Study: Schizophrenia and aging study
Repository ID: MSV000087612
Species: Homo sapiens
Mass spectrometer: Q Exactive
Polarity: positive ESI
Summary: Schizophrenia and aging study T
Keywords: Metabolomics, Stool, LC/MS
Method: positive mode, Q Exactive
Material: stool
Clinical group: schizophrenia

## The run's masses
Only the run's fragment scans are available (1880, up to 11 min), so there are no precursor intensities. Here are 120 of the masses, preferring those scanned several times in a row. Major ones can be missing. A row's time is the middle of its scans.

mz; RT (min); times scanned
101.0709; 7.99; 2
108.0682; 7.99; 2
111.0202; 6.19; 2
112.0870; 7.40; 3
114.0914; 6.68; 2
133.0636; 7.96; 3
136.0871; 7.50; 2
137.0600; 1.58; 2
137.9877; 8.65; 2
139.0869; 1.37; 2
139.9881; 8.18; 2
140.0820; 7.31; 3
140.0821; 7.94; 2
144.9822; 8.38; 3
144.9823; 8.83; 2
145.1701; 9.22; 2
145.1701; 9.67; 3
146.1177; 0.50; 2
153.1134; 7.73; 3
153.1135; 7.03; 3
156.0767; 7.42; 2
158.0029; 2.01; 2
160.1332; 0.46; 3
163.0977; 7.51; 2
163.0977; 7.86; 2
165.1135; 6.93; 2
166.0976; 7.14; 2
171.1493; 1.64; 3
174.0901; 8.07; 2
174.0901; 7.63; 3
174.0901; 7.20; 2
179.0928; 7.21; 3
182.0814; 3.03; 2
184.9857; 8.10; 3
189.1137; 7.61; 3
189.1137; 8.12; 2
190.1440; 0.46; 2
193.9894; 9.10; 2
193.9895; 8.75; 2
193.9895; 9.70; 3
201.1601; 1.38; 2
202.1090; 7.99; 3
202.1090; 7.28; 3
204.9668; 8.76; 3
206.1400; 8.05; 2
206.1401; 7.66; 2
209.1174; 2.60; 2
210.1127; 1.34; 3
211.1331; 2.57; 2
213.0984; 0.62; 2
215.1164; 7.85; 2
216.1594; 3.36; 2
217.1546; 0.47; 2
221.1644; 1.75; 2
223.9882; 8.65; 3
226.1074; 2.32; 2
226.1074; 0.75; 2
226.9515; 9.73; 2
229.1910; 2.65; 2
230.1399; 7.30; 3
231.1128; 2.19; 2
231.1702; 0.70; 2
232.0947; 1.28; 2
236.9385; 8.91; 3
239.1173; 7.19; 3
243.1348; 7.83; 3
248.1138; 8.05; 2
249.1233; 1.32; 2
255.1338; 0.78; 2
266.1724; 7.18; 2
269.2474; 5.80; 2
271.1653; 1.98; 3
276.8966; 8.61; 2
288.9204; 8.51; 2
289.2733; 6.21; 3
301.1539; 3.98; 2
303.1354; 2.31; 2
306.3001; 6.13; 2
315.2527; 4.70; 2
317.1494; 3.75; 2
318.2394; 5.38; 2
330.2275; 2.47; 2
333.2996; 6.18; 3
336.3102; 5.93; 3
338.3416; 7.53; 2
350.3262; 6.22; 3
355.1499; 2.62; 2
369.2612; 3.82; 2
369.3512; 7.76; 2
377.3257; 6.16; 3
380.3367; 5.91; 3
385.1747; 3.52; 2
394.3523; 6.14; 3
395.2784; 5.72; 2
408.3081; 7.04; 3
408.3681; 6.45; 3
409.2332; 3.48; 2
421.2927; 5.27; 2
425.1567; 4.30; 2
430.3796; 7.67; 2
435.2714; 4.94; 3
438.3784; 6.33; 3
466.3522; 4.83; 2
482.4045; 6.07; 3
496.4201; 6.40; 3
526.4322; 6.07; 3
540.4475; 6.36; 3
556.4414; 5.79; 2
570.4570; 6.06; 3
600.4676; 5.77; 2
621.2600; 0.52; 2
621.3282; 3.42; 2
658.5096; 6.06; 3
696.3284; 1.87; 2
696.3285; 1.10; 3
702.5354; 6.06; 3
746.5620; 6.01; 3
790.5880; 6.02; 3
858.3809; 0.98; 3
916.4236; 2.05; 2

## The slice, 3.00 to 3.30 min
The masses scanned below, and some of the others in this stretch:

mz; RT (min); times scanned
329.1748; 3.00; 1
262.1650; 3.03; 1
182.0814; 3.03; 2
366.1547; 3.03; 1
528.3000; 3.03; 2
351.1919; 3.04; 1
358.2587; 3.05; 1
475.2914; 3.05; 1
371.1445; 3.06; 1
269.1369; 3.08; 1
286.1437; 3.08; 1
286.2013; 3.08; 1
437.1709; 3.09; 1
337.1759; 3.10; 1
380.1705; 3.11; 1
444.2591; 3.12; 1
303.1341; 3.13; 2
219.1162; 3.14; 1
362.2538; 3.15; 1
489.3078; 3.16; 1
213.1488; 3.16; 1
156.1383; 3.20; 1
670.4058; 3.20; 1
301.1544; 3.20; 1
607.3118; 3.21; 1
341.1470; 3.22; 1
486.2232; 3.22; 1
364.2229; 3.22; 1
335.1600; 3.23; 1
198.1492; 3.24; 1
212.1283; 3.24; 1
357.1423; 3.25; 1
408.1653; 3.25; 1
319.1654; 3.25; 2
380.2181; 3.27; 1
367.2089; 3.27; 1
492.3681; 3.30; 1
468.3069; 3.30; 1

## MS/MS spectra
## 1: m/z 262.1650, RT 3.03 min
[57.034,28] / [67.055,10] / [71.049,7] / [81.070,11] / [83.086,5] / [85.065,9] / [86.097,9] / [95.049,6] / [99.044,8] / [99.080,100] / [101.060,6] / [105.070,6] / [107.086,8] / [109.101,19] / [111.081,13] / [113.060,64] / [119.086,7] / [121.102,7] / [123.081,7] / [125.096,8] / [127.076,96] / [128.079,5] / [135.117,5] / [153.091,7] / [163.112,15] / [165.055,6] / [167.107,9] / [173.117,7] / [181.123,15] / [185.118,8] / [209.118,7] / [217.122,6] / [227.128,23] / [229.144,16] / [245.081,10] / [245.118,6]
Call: Ion C12H24NO5+, likely [M+NH4]+ of C12H20O5; structure open. (p = 0.88).
Peaks: m/z 227.128 C12H19O4+ (loss of H2O + NH3) | m/z 209.118 C12H17O3+ (loss of 2 H2O + NH3) | m/z 185.118 C10H17O3+ (loss of C2H7NO2) | m/z 181.123 C11H17O2+ | m/z 173.117 C9H17O3+ (loss of C3H7NO2) | m/z 167.107 C10H15O2+ | m/z 163.112 C11H15O+ | m/z 153.091 C9H13O2+ | m/z 135.117 C10H15+ | m/z 127.076 C7H11O2+ (loss of C5H13NO3) | m/z 125.096 C8H13O+ (loss of C4H11NO4) | m/z 123.081 C8H11O+ | m/z 121.102 C9H13+ | m/z 119.086 C9H11+ | m/z 113.060 C6H9O2+ (loss of C6H15NO3) | m/z 111.081 C7H11O+ (loss of C5H13NO4) | m/z 109.101 C8H13+ (loss of C4H11NO5) | m/z 107.086 C8H11+ | m/z 105.070 C8H9+ | m/z 101.060 C5H9O2+ (loss of C7H15NO3) | m/z 99.080 C6H11O+ (loss of C6H13NO4) | m/z 99.044 C5H7O2+ (loss of C7H17NO3) | m/z 95.049 C6H7O+ | m/z 85.065 C5H9O+ (loss of C7H15NO4) | m/z 83.086 C6H11+ (loss of C6H13NO5) | m/z 81.070 C6H9+ (loss of C6H15NO5) | m/z 71.049 C4H7O+ (loss of C8H17NO4) | m/z 67.055 C5H7+ (loss of C7H17NO5) | m/z 57.034 C3H5O+

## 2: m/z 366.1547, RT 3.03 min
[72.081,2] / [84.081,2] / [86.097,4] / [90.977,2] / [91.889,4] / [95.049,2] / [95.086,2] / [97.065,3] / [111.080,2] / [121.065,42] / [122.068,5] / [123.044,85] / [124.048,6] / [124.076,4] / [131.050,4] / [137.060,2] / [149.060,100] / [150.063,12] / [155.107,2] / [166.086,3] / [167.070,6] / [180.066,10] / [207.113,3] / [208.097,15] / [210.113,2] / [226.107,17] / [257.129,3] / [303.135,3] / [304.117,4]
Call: Ion C18H24NO7+, likely [M+NH4]+ of C18H20O7; structure open. (p = 0.89).
Peaks: m/z 226.107 C11H16NO4+ (loss of C7H8O3) | m/z 208.097 C11H14NO3+ (loss of C7H10O4) | m/z 180.066 C9H10NO3+ (loss of C9H14O4) | m/z 167.070 C9H11O3+ (loss of C9H13NO4) | m/z 149.060 C9H9O2+ | m/z 123.044 C7H7O2+ | m/z 121.065 C8H9O+

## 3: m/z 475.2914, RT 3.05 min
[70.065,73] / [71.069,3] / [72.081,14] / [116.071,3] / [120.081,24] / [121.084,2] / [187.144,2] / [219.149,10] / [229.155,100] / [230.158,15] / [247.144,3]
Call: Ion formula C25H39N4O5+; adduct and structure open. (p = 1.00). Likely class: Polypeptides.
Peaks: m/z 229.155 C11H21N2O3+ | m/z 219.149 C13H19N2O+ | m/z 120.081 C8H10N+ | m/z 72.081 C4H10N+ | m/z 70.065 C4H8N+

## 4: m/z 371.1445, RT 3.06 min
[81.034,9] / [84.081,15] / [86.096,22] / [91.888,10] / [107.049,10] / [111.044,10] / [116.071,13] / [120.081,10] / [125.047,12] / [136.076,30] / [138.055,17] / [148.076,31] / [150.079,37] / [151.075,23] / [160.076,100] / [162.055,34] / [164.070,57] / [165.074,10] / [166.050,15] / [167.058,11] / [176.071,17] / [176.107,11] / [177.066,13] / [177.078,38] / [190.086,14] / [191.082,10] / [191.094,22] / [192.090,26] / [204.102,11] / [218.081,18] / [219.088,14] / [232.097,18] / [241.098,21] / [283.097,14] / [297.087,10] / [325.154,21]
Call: Candidate ion formulas, none certain: C16H23N2O8+ 0.59. Top candidate: [M+H]+ of C16H22N2O8. Under C16H23N2O8+: peaks explained: 232.097 C13H14NO3+, 218.081 C12H12NO3+, 204.102 C12H14NO2+, 191.082 C10H11N2O2+, 190.086 C11H12NO2+, 177.066 C9H9N2O2+, 176.107 C11H14NO+, 176.071 C10H10NO2+, 166.050 C8H8NO3+, 164.070 C9H10NO2+, 162.055 C9H8NO2+, 160.076 C10H10NO+, 151.075 C9H11O2+, 148.076 C9H10NO+, 138.055 C7H8NO2+, 136.076 C8H10NO+, 120.081 C8H10N+, 116.071 C5H10NO2+, 111.044 C6H7O2+, 107.049 C7H7O+, 86.096 C5H12N+, 84.081 C5H10N+, 81.034 C5H5O+. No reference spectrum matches.

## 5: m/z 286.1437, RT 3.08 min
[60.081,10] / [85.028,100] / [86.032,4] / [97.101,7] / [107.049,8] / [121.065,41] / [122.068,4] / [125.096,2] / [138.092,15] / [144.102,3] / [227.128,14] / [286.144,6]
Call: Ion C17H20NO3+, likely [M+H]+ of C17H19NO3; structure open. (p = 0.72).
Peaks: m/z 286.144 C17H20NO3+ precursor | m/z 138.092 C8H12NO+ (loss of C9H8O2) | m/z 121.065 C8H9O+ (loss of C9H11NO2) | m/z 107.049 C7H7O+ (loss of C10H13NO2) | m/z 97.101 C7H13+ (loss of C10H7NO3) | m/z 85.028 C4H5O2+ | m/z 60.081 C3H10N+

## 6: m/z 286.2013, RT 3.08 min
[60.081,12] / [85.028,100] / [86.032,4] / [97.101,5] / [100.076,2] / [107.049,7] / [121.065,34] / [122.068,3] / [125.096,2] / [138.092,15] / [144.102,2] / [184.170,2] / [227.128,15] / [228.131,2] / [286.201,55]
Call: acylcarnitine; CAR 8:1; C15H27NO4; [M+H]+.
Peaks: m/z 286.201 C15H28NO4+ precursor | m/z 227.128 C12H19O4+ (loss of C3H9N) | m/z 138.092 C8H12NO+ (loss of C7H16O3) | m/z 121.065 C8H9O+ | m/z 107.049 C7H7O+ | m/z 97.101 C7H13+ (loss of C8H15NO4) | m/z 85.028 C4H5O2+ | m/z 60.081 C3H10N+

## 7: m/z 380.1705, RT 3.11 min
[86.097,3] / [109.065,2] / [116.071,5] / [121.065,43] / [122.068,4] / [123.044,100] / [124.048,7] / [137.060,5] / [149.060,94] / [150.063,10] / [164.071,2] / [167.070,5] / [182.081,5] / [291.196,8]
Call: Ion C19H26NO7+, likely [M+NH4]+ of C19H22O7; structure open. (p = 0.95).
Peaks: m/z 182.081 C9H12NO3+ (loss of C10H14O4) | m/z 167.070 C9H11O3+ | m/z 149.060 C9H9O2+ | m/z 137.060 C8H9O2+ | m/z 123.044 C7H7O2+ | m/z 121.065 C8H9O+

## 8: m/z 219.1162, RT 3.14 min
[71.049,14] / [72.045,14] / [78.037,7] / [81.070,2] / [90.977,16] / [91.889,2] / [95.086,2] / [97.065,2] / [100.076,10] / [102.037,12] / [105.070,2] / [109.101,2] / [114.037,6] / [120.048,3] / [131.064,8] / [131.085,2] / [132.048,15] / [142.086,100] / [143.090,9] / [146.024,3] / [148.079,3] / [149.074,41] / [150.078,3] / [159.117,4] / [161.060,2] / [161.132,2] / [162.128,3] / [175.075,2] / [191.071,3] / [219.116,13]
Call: Ion C9H19N2O2S+, likely [M+H]+ of C9H18N2O2S; structure open. (p = 0.95). Likely class: Carboxylic acids and derivatives.
Possible structures for C9H18N2O2S [M+H]+ (probability): CC(C)C(=O)NCCC(=O)NCCS (in silico): 0.16 | N-[3-oxo-3-(2-sulfanylethylamino)propyl]butanamide, CCCC(=O)NCCC(=O)NCCS: 0.08 | other: 0.76
Peaks: m/z 219.116 C9H19N2O2S+ precursor | m/z 149.074 C5H13N2OS+ (loss of C4H6O) | m/z 142.086 C7H12NO2+ (loss of C2H7NS) | m/z 132.048 C5H10NOS+ (loss of C4H9NO) | m/z 131.064 C5H11N2S+ (loss of C4H8O2) | m/z 114.037 C5H8NS+ (loss of C4H11NO2) | m/z 102.037 C4H8NS+ (loss of C5H11NO2) | m/z 100.076 C5H10NO+ (loss of C4H9NOS) | m/z 78.037 C2H8NS+ (loss of C7H11NO2) | m/z 72.045 C3H6NO+ (loss of C6H13NOS) | m/z 71.049 C4H7O+ (loss of C5H12N2OS)

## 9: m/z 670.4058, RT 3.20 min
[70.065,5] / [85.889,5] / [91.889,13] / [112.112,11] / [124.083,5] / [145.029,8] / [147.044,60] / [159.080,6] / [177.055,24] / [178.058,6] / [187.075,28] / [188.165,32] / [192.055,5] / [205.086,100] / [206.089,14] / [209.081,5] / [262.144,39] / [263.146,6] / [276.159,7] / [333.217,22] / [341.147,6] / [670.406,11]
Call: Small ions: 112.112 C7H14N+, 70.065 C4H8N+. Candidate ion formulas, none certain: C37H56N3O8+ 0.20. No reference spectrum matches.

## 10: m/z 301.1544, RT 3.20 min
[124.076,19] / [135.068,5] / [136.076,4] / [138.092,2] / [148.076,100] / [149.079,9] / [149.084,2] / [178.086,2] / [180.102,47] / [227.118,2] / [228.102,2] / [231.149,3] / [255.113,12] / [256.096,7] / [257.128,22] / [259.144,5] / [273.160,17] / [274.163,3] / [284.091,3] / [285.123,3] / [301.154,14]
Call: Ion formula C17H21N2O3+; adduct and structure open. (p = 1.00).
Peaks: m/z 301.154 C17H21N2O3+ precursor | m/z 273.160 C16H21N2O2+ (loss of CO) | m/z 259.144 C15H19N2O2+ (loss of C2H2O) | m/z 257.128 C15H17N2O2+ (loss of C2H4O) | m/z 256.096 C15H14NO3+ (loss of C2H7N) | m/z 255.113 C15H15N2O2+ (loss of C2H6O) | m/z 180.102 C10H14NO2+ (loss of C7H7NO) | m/z 148.076 C9H10NO+ (loss of C8H11NO2) | m/z 136.076 C8H10NO+ (loss of C9H11NO2) | m/z 124.076 C7H10NO+ (loss of C10H11NO2)

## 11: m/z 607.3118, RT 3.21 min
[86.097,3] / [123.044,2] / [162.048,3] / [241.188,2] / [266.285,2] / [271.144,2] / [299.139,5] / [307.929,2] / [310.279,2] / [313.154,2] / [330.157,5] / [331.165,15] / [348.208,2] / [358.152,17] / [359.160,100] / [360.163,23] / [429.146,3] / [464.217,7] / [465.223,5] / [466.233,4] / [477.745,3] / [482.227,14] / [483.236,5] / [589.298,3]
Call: Ion C33H43N4O7+, likely [M+H]+ of C33H42N4O7; structure open. (p = 0.91). Likely class: Tetrapyrroles and derivatives.
Peaks: m/z 482.227 C26H32N3O6+ (loss of C7H11NO) | m/z 466.233 C26H32N3O5+ (loss of C7H11NO2) | m/z 464.217 C26H30N3O5+ (loss of C7H13NO2) | m/z 359.160 C19H23N2O5+ | m/z 358.152 C19H22N2O5+• | m/z 331.165 C18H23N2O4+ | m/z 299.139 C17H19N2O3+

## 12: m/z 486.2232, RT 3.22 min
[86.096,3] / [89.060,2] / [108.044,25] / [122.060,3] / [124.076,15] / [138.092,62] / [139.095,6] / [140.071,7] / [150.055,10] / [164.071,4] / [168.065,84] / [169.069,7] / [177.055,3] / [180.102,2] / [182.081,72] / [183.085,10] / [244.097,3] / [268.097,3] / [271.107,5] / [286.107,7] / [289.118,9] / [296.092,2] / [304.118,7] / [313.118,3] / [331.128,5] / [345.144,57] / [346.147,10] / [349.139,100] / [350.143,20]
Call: Candidate ion formulas, none certain: C25H32N3O7+ 0.50. Top candidate: [M+H]+ of C25H31N3O7. Under C25H32N3O7+: fragments: 349.139 C17H21N2O6+, 345.144 C18H21N2O5+, 331.128 C17H19N2O5+, 304.118 C16H18NO5+, 289.118 C15H17N2O4+, 286.107 C16H16NO4+, 271.107 C15H15N2O3+, 182.081 C9H12NO3+, 168.065 C8H10NO3+, 164.071 C9H10NO2+, 150.055 C8H8NO2+, 140.071 C7H10NO2+, 138.092 C8H12NO+, 124.076 C7H10NO+, 108.044 C6H6NO+. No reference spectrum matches.

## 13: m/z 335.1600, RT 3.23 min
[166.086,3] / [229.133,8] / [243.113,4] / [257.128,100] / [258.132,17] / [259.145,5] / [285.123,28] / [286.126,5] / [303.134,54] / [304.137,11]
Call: Ion C17H23N2O5+, likely [M+H]+ of C17H22N2O5; structure open. (p = 0.99).
Peaks: m/z 303.134 C16H19N2O4+ (loss of CH4O) | m/z 285.123 C16H17N2O3+ | m/z 259.145 C15H19N2O2+ (loss of C2H4O3) | m/z 257.128 C15H17N2O2+ (loss of C2H6O3) | m/z 243.113 C14H15N2O2+ (loss of C3H8O3) | m/z 229.133 C14H17N2O+ (loss of C3H6O4)

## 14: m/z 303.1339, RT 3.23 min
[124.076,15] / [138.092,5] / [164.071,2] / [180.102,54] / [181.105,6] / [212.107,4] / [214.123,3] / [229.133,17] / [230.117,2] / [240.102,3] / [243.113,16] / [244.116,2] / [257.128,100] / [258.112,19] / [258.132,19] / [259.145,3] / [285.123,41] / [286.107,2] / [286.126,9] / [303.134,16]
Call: Ion formula C16H19N2O4+; adduct and structure open. (p = 0.99).
Peaks: m/z 303.134 C16H19N2O4+ precursor | m/z 285.123 C16H17N2O3+ (loss of H2O) | m/z 258.112 C15H16NO3+ (loss of CH3NO) | m/z 257.128 C15H17N2O2+ (loss of CH2O2) | m/z 243.113 C14H15N2O2+ (loss of C2H4O2) | m/z 229.133 C14H17N2O+ (loss of C2H2O3) | m/z 180.102 C10H14NO2+ (loss of C6H5NO2) | m/z 138.092 C8H12NO+ (loss of C8H7NO3) | m/z 124.076 C7H10NO+ (loss of C9H9NO3)

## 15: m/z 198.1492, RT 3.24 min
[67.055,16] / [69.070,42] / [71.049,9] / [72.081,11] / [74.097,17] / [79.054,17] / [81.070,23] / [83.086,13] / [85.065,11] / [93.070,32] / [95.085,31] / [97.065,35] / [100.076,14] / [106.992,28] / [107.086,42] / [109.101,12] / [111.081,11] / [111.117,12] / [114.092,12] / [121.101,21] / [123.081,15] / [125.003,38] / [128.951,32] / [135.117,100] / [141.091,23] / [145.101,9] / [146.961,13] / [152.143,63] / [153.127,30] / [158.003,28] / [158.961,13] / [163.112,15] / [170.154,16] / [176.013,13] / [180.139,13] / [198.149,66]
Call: Ion formula C11H20NO2+; adduct and structure open. (p = 1.00).
Peaks: m/z 198.149 C11H20NO2+ precursor | m/z 180.139 C11H18NO+ (loss of H2O) | m/z 170.154 C10H20NO+ (loss of CO) | m/z 163.112 C11H15O+ (loss of H2O + NH3) | m/z 153.127 C10H17O+ (loss of CH3NO) | m/z 152.143 C10H18N+ (loss of CH2O2) | m/z 145.101 C11H13+ (loss of 2 H2O + NH3) | m/z 141.091 C8H13O2+ (loss of C3H7N) | m/z 135.117 C10H15+ (loss of CH5NO2) | m/z 123.081 C8H11O+ (loss of C3H9NO) | m/z 121.101 C9H13+ (loss of C2H7NO2) | m/z 114.092 C6H12NO+ (loss of C5H8O) | m/z 111.117 C8H15+ (loss of C3H5NO2) | m/z 111.081 C7H11O+ (loss of C4H9NO) | m/z 109.101 C8H13+ (loss of C3H7NO2) | m/z 107.086 C8H11+ (loss of C3H9NO2) | m/z 100.076 C5H10NO+ (loss of C6H10O) | m/z 97.065 C6H9O+ (loss of C5H11NO) | m/z 95.085 C7H11+ (loss of C4H9NO2) | m/z 93.070 C7H9+ (loss of C4H11NO2) | m/z 85.065 C5H9O+ (loss of C6H11NO) | m/z 83.086 C6H11+ (loss of C5H9NO2) | m/z 81.070 C6H9+ (loss of C5H11NO2) | m/z 79.054 C6H7+ (loss of C5H13NO2) | m/z 74.097 C4H12N+ (loss of C7H8O2) | m/z 72.081 C4H10N+ (loss of C7H10O2) | m/z 71.049 C4H7O+ (loss of C7H13NO) | m/z 69.070 C5H9+ (loss of C6H11NO2) | m/z 67.055 C5H7+ (loss of C6H13NO2)

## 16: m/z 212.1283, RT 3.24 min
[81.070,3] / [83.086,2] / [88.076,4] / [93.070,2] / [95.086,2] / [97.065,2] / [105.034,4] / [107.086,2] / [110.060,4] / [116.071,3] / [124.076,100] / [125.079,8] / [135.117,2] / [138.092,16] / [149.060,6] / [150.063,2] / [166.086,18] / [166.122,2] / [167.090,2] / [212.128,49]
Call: Ion formula C11H18NO3+; adduct and structure open. (p = 1.00).
Peaks: m/z 212.128 C11H18NO3+ precursor | m/z 166.086 C9H12NO2+ (loss of C2H6O) | m/z 149.060 C9H9O2+ | m/z 138.092 C8H12NO+ (loss of C3H6O2) | m/z 124.076 C7H10NO+ (loss of C4H8O2)

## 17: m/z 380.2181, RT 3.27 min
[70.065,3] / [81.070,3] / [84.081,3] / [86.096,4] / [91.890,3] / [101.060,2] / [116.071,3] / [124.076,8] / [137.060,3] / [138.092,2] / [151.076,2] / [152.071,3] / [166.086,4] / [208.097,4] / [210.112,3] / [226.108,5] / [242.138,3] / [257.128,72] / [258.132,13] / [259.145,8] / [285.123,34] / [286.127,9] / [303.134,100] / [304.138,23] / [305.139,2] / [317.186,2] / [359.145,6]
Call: Best ion formula, uncertain: C19H30N3O5+. (p = 0.82).
Peaks: m/z 303.134 C16H19N2O4+ | m/z 285.123 C16H17N2O3+ | m/z 259.145 C15H19N2O2+ (loss of C4H11NO3) | m/z 226.108 C11H16NO4+ (loss of C8H14N2O) | m/z 208.097 C11H14NO3+ (loss of C8H16N2O2) | m/z 166.086 C9H12NO2+ | m/z 124.076 C7H10NO+ | m/z 86.096 C5H12N+

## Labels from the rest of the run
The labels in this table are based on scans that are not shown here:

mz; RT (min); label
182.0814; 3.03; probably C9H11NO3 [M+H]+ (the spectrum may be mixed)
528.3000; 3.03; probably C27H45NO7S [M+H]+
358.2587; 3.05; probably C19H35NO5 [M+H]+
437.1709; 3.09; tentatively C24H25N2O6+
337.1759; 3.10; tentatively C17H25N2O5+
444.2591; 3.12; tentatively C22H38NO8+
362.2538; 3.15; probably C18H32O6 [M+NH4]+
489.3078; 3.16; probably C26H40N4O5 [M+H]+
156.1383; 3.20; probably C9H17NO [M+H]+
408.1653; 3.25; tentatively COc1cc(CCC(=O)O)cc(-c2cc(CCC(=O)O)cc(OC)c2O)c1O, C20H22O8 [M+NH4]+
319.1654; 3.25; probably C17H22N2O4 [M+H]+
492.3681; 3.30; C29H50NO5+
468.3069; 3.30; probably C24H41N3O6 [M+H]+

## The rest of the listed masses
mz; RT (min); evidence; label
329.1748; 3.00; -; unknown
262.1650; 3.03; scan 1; probably C12H20O5 [M+NH4]+
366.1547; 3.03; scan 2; probably C18H20O7 [M+NH4]+
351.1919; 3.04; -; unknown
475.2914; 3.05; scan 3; C25H39N4O5+
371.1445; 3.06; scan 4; unknown
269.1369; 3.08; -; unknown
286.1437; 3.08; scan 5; probably C17H19NO3 [M+H]+
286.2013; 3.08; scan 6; CAR 8:1, C15H27NO4 [M+H]+
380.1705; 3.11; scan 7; probably C19H22O7 [M+NH4]+
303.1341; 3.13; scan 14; C16H19N2O4+
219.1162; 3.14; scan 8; probably C9H18N2O2S [M+H]+
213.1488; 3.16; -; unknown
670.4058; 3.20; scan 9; unknown
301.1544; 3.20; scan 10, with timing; probably [M+H-H2O]+ of the molecule that gives 319.1654 (C17H22N2O4)
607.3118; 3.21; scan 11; probably C33H42N4O7 [M+H]+
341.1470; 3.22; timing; probably [M+Na]+ of the molecule that gives 319.1654 (C17H22N2O4)
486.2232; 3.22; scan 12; unknown
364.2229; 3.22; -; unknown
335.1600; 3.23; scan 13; probably C17H22N2O5 [M+H]+
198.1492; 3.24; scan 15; C11H20NO2+
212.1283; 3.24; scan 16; C11H18NO3+
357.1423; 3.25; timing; probably [M+Na]+ of the molecule that gives 335.1600 (C17H22N2O5)
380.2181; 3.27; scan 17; tentatively C19H30N3O5+
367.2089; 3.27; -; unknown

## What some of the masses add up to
- At 3.23 min, 2 masses probably come from one molecule, C17H22N2O5: 335.1600 [M+H]+ and 357.1423 [M+Na]+.
- At 3.25 min, 3 masses probably come from one molecule, C17H22N2O4: 319.1654 [M+H]+, 341.1470 [M+Na]+ and 301.1544 [M+H-H2O]+.